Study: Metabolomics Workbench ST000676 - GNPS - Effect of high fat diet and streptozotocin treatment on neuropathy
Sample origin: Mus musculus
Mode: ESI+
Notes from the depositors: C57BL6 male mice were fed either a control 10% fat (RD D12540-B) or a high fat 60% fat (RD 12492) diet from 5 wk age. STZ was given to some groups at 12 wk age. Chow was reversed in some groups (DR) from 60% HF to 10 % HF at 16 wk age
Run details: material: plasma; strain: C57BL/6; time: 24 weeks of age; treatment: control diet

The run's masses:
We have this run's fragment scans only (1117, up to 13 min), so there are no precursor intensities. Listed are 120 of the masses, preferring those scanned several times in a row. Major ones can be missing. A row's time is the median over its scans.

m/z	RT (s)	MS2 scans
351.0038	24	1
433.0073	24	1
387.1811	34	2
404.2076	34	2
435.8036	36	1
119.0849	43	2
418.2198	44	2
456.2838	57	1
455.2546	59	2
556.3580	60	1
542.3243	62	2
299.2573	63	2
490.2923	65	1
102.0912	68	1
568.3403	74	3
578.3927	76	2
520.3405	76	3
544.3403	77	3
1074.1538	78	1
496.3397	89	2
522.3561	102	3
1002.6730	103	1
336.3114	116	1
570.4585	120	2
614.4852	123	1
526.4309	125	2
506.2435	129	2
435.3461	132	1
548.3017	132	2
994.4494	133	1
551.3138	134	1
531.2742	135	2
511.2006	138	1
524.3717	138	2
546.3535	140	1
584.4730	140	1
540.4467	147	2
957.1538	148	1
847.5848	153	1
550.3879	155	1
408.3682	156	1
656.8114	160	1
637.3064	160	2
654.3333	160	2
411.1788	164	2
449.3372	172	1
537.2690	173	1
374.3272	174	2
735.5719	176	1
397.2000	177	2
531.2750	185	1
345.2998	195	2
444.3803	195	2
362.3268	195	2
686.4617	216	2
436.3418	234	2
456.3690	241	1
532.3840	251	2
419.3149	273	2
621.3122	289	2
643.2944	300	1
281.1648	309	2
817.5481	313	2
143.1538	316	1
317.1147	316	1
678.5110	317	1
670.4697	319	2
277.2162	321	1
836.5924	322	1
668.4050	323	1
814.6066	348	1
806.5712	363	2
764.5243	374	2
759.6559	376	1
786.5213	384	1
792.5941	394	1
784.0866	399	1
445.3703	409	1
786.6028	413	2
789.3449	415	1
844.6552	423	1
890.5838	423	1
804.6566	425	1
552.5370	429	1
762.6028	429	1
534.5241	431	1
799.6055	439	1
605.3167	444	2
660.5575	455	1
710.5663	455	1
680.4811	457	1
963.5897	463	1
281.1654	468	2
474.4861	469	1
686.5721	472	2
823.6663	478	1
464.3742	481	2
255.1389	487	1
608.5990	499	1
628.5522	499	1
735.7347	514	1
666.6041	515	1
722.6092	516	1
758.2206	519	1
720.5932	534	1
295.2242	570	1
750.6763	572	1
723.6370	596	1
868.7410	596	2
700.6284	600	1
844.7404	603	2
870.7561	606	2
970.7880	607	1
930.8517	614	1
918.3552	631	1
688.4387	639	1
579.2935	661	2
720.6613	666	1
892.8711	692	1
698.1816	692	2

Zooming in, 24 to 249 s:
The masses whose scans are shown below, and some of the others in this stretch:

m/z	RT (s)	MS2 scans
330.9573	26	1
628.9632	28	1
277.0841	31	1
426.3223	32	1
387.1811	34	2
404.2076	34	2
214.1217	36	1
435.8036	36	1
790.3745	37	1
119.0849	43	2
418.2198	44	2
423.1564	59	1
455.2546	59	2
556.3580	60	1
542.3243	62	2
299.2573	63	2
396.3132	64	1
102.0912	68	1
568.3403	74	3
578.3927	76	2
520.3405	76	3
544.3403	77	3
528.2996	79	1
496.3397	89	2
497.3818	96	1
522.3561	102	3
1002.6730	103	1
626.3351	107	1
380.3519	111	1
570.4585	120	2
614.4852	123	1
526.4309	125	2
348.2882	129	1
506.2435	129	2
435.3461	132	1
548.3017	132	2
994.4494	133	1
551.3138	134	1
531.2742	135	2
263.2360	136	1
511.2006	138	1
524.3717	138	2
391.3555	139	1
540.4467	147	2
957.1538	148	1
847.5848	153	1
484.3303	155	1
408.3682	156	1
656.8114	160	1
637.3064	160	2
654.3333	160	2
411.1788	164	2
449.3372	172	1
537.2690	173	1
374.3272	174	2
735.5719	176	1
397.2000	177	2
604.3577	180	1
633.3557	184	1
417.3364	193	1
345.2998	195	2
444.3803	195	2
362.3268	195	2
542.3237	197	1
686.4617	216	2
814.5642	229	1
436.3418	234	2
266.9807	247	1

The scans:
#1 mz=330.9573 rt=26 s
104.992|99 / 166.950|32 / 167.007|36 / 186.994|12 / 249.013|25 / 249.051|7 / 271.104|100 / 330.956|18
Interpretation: Likely inorganic or metal-containing ion. A better scan would help confirm this. Estimated probability 0.75.

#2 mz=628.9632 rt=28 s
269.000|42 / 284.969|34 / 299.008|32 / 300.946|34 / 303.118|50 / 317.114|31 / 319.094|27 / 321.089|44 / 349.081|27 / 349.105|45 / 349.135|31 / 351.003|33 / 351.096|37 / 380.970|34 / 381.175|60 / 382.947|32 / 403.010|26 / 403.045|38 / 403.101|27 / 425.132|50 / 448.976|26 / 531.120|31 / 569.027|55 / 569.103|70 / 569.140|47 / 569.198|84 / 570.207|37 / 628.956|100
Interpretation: Likely inorganic or metal-containing ion. A better scan would help confirm this. Estimated probability 0.74.

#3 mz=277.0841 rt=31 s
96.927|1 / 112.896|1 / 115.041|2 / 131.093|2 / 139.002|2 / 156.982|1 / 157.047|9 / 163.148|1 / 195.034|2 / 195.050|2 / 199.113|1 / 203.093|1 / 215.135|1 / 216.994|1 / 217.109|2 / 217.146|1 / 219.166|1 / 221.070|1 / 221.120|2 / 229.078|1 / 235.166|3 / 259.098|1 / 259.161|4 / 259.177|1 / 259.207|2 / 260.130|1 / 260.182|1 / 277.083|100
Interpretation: Formula: undetermined. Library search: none.

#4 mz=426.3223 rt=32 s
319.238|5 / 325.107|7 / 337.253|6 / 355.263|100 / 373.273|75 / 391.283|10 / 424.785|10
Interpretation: [M+NH4]+ of C24H40O5; best candidate, uncertain: cholic acid, CC(CCC(=O)O)C1CCC2C3C(O)CC4CC(O)CCC4(C)C3CC(O)C12C. Estimated probability 0.64. Class: Steroids and steroid derivatives.
Ranked candidates for C24H40O5 [M+NH4]+:
- cholic acid, CC(CCC(=O)O)C1CCC2C3C(O)CC4CC(O)CCC4(C)C3CC(O)C12C (0.64)
- avicholic acid, CC(CCC(=O)O)C1C(O)CC2C3C(O)CC4CC(O)CCC4(C)C3CCC21C (0.04)
- something else (0.32)
Fragment ions:
- m/z 337.253 C24H33O+
- m/z 355.263 C24H35O2+
- m/z 373.273 C24H37O3+
- m/z 391.283 C24H39O4+

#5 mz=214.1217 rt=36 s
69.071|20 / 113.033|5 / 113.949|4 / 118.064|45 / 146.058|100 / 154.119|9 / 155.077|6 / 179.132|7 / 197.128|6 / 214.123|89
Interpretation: Best ion formula, uncertain: C14H16NO+. A better scan would help confirm this.

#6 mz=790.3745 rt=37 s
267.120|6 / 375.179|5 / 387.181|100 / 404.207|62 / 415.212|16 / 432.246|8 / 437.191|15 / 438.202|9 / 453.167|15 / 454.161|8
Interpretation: Best ion formula, uncertain: C44H56NO12+. This ion alone may not settle the call. Estimated probability 0.53.
Fragment ions:
- m/z 267.120 C14H19O5+
- m/z 375.179 C21H27O6+
- m/z 387.181 C22H27O6+
- m/z 404.207 C22H30NO6+
- m/z 415.212 C24H31O6+
- m/z 432.246 C17H38NO11+
- m/z 437.191 C18H31NO11+•
- m/z 453.167 C29H25O5+

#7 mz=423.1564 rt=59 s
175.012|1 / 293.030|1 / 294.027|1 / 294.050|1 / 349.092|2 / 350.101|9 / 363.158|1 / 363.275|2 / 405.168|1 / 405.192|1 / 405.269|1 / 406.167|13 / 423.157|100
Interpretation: Best ion formula, uncertain: C23H28KO5+. This ion alone may not settle the call.

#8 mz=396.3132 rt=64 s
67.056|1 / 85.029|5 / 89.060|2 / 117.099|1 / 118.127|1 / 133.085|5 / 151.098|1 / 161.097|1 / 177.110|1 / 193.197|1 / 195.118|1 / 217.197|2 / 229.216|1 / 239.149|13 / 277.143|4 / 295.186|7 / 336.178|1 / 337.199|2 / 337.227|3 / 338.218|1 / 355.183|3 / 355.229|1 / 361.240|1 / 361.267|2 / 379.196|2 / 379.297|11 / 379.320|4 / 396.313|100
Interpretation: Best ion formula, uncertain: C23H42NO4+. A better scan would help confirm this.

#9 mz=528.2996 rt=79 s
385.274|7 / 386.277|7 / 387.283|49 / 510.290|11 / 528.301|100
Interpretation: Best ion formula, uncertain: C27H45NO7P+. What was isolated is the M+2 isotope of that ion. Estimated probability 0.80.

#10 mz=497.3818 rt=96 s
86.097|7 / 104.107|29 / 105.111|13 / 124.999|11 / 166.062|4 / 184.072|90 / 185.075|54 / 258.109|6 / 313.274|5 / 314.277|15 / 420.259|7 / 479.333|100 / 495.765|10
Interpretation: By mass alone: 104.107 C5H14NO+, 86.097 C5H12N+. Often a marker: 104.107 (choline); isomers are possible. Formula: undetermined. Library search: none.

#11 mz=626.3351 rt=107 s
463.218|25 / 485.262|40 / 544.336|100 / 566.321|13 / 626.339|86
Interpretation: Formula candidates: C35H48NO9+ 0.11. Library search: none.

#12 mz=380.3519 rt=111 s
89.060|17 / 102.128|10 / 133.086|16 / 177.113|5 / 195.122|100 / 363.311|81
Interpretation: By mass alone: 102.128 C6H16N+, 89.060 C4H9O2+. Often a marker: 89.060 (polyethylene glycol unit); isomers are possible. Formula: undetermined. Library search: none.

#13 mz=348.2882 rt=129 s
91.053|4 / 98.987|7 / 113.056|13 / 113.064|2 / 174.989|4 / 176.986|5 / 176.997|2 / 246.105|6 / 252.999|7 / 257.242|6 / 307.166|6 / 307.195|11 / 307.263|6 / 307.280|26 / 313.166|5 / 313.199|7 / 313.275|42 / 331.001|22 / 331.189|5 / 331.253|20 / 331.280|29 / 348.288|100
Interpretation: Best ion formula, uncertain: C22H38NO2+. A better scan would help confirm this.

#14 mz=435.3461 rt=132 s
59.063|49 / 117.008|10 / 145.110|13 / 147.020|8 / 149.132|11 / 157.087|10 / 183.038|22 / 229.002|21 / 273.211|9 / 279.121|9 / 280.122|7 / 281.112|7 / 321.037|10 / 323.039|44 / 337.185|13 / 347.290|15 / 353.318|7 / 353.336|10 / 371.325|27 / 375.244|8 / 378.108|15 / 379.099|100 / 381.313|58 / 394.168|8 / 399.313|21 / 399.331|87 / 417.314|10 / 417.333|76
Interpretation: Best ion formula, uncertain: C27H47O4+.

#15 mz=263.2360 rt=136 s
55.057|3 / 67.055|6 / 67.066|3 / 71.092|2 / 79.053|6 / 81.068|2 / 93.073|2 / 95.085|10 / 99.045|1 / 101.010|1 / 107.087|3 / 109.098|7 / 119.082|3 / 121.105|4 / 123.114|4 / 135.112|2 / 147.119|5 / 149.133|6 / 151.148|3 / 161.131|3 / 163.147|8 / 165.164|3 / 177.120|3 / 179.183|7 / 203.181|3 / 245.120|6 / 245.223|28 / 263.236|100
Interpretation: Best ion formula, uncertain: C18H31O+.

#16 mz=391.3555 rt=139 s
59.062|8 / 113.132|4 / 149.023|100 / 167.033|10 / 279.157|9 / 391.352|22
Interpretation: Best ion formula, uncertain: C21H47N2O4+. This ion alone may not settle the call.

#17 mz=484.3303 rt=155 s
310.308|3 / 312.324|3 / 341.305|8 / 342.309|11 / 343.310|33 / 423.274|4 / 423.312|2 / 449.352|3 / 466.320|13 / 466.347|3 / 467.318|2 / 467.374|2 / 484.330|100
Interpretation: Precursor loses H2O to 466.320, C2H8NO4P to 343.310. Formula: undetermined. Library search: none.

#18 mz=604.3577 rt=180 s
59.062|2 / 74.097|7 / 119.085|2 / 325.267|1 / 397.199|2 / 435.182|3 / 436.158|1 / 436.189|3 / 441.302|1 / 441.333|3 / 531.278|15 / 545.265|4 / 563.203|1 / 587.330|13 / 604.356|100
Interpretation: Precursor loses NH3 to 587.330. By mass alone: 119.085 C9H11+, 74.097 C4H12N+. Formula: undetermined. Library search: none.

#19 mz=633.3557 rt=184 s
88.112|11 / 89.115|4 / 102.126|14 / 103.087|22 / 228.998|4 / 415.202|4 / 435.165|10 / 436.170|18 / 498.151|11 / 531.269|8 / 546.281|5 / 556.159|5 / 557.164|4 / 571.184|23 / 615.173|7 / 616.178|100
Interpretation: By mass alone: 103.087 C4H11N2O+, 88.112 C5H14N+. Formula: undetermined. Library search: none.

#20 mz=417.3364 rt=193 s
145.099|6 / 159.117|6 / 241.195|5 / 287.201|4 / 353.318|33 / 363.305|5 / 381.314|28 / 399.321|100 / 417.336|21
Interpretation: C27H45O3+; most likely C27H44O3 as [M+H]+. No structure assigned.

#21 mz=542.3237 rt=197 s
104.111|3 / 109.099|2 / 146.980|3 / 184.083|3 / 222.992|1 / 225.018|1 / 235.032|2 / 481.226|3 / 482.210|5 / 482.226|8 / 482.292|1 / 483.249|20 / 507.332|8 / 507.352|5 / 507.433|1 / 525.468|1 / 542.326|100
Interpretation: Best ion formula, uncertain: C28H49NO7P+.

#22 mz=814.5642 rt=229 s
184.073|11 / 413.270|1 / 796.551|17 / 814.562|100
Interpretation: Best ion formula, uncertain: C44H81NO10P+. Estimated probability 0.83. Class: Glycerophospholipids.
Fragment ions:
- m/z 184.073 C5H15NO4P+
- m/z 413.270 C26H37O4+
- m/z 796.551 C44H79NO9P+
- m/z 814.562 precursor

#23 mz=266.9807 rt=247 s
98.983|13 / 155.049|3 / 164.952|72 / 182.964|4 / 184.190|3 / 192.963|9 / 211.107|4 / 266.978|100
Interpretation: Likely inorganic or metal-containing ion. Estimated probability 0.80.

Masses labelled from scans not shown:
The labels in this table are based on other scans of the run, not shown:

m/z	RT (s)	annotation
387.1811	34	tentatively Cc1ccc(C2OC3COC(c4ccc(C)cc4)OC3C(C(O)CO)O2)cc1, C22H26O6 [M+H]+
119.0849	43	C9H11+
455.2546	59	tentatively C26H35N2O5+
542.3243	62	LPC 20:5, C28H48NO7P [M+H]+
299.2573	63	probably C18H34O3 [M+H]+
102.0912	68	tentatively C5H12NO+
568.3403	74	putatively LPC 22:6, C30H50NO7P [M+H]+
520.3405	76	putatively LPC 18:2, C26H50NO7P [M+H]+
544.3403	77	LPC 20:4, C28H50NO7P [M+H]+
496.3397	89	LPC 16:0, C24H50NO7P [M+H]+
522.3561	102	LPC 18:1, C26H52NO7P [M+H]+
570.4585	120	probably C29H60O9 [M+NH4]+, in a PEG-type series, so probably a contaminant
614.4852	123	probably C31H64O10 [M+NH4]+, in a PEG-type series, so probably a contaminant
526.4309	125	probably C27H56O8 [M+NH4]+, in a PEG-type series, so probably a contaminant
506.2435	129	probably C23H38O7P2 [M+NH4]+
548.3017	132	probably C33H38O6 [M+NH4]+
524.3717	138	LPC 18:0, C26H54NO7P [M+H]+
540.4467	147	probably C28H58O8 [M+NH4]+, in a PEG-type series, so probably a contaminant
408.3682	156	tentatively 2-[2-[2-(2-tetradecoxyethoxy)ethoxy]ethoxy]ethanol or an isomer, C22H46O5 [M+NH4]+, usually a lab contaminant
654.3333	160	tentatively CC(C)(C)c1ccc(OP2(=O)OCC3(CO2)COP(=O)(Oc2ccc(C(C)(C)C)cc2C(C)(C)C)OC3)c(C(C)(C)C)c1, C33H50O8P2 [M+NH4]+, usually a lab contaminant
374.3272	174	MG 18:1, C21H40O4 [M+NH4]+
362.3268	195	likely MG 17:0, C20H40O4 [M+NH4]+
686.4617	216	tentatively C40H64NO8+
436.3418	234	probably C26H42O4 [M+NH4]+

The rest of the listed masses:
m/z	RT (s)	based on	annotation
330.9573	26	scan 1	probably an inorganic or metal-containing ion
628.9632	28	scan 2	probably an inorganic or metal-containing ion
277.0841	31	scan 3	not assigned
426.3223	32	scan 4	tentatively cholic acid, C24H40O5 [M+NH4]+
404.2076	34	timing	probably [M+NH4]+ of the molecule that gives 387.1811 (C22H26O6)
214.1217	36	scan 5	tentatively C14H16NO+
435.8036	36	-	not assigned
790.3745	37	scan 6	tentatively C44H56NO12+
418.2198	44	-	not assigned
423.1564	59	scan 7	tentatively C23H28KO5+
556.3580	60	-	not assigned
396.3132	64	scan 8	tentatively C23H42NO4+
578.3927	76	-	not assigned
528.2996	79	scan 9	perhaps an isotope peak of C27H45NO7P+
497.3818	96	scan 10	not assigned
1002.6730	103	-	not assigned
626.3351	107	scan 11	not assigned
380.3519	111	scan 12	not assigned
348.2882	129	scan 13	tentatively C22H38NO2+
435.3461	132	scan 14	tentatively C27H47O4+
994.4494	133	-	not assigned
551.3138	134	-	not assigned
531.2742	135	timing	probably [M+H]+ of the molecule that gives 548.3017 (C33H38O6)
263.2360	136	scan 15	tentatively C18H31O+
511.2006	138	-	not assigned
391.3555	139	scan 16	tentatively C21H47N2O4+
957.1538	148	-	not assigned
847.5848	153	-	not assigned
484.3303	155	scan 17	not assigned
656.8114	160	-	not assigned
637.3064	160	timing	probably [M+H]+ of the molecule that gives 654.3333 (C33H50O8P2), usually a lab contaminant
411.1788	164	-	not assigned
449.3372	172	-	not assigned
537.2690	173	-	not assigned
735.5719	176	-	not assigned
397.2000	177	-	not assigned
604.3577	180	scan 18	not assigned
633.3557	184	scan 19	not assigned
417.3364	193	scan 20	probably C27H44O3 [M+H]+
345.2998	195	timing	probably [M+H]+ of the molecule that gives 362.3268 (likely MG 17:0)
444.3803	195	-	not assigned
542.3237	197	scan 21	tentatively C28H49NO7P+
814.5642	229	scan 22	tentatively C44H81NO10P+
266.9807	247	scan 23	probably an inorganic or metal-containing ion

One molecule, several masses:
- At 34 s, 2 masses probably come from one molecule, tentatively Cc1ccc(C2OC3COC(c4ccc(C)cc4)OC3C(C(O)CO)O2)cc1 (C22H26O6): 387.1811 [M+H]+ and 404.2076 [M+NH4]+.
- At 132 s, 2 masses probably come from one molecule, C33H38O6: 548.3017 [M+NH4]+ and 531.2742 [M+H]+.
- At 160 s, 2 masses probably come from one molecule, tentatively CC(C)(C)c1ccc(OP2(=O)OCC3(CO2)COP(=O)(Oc2ccc(C(C)(C)C)cc2C(C)(C)C)OC3)c(C(C)(C)C)c1 (C33H50O8P2), usually a lab contaminant: 654.3333 [M+NH4]+ and 637.3064 [M+H]+.
- At 195 s, 2 masses probably come from one molecule, likely MG 17:0 (C20H40O4): 362.3268 [M+NH4]+ and 345.2998 [M+H]+.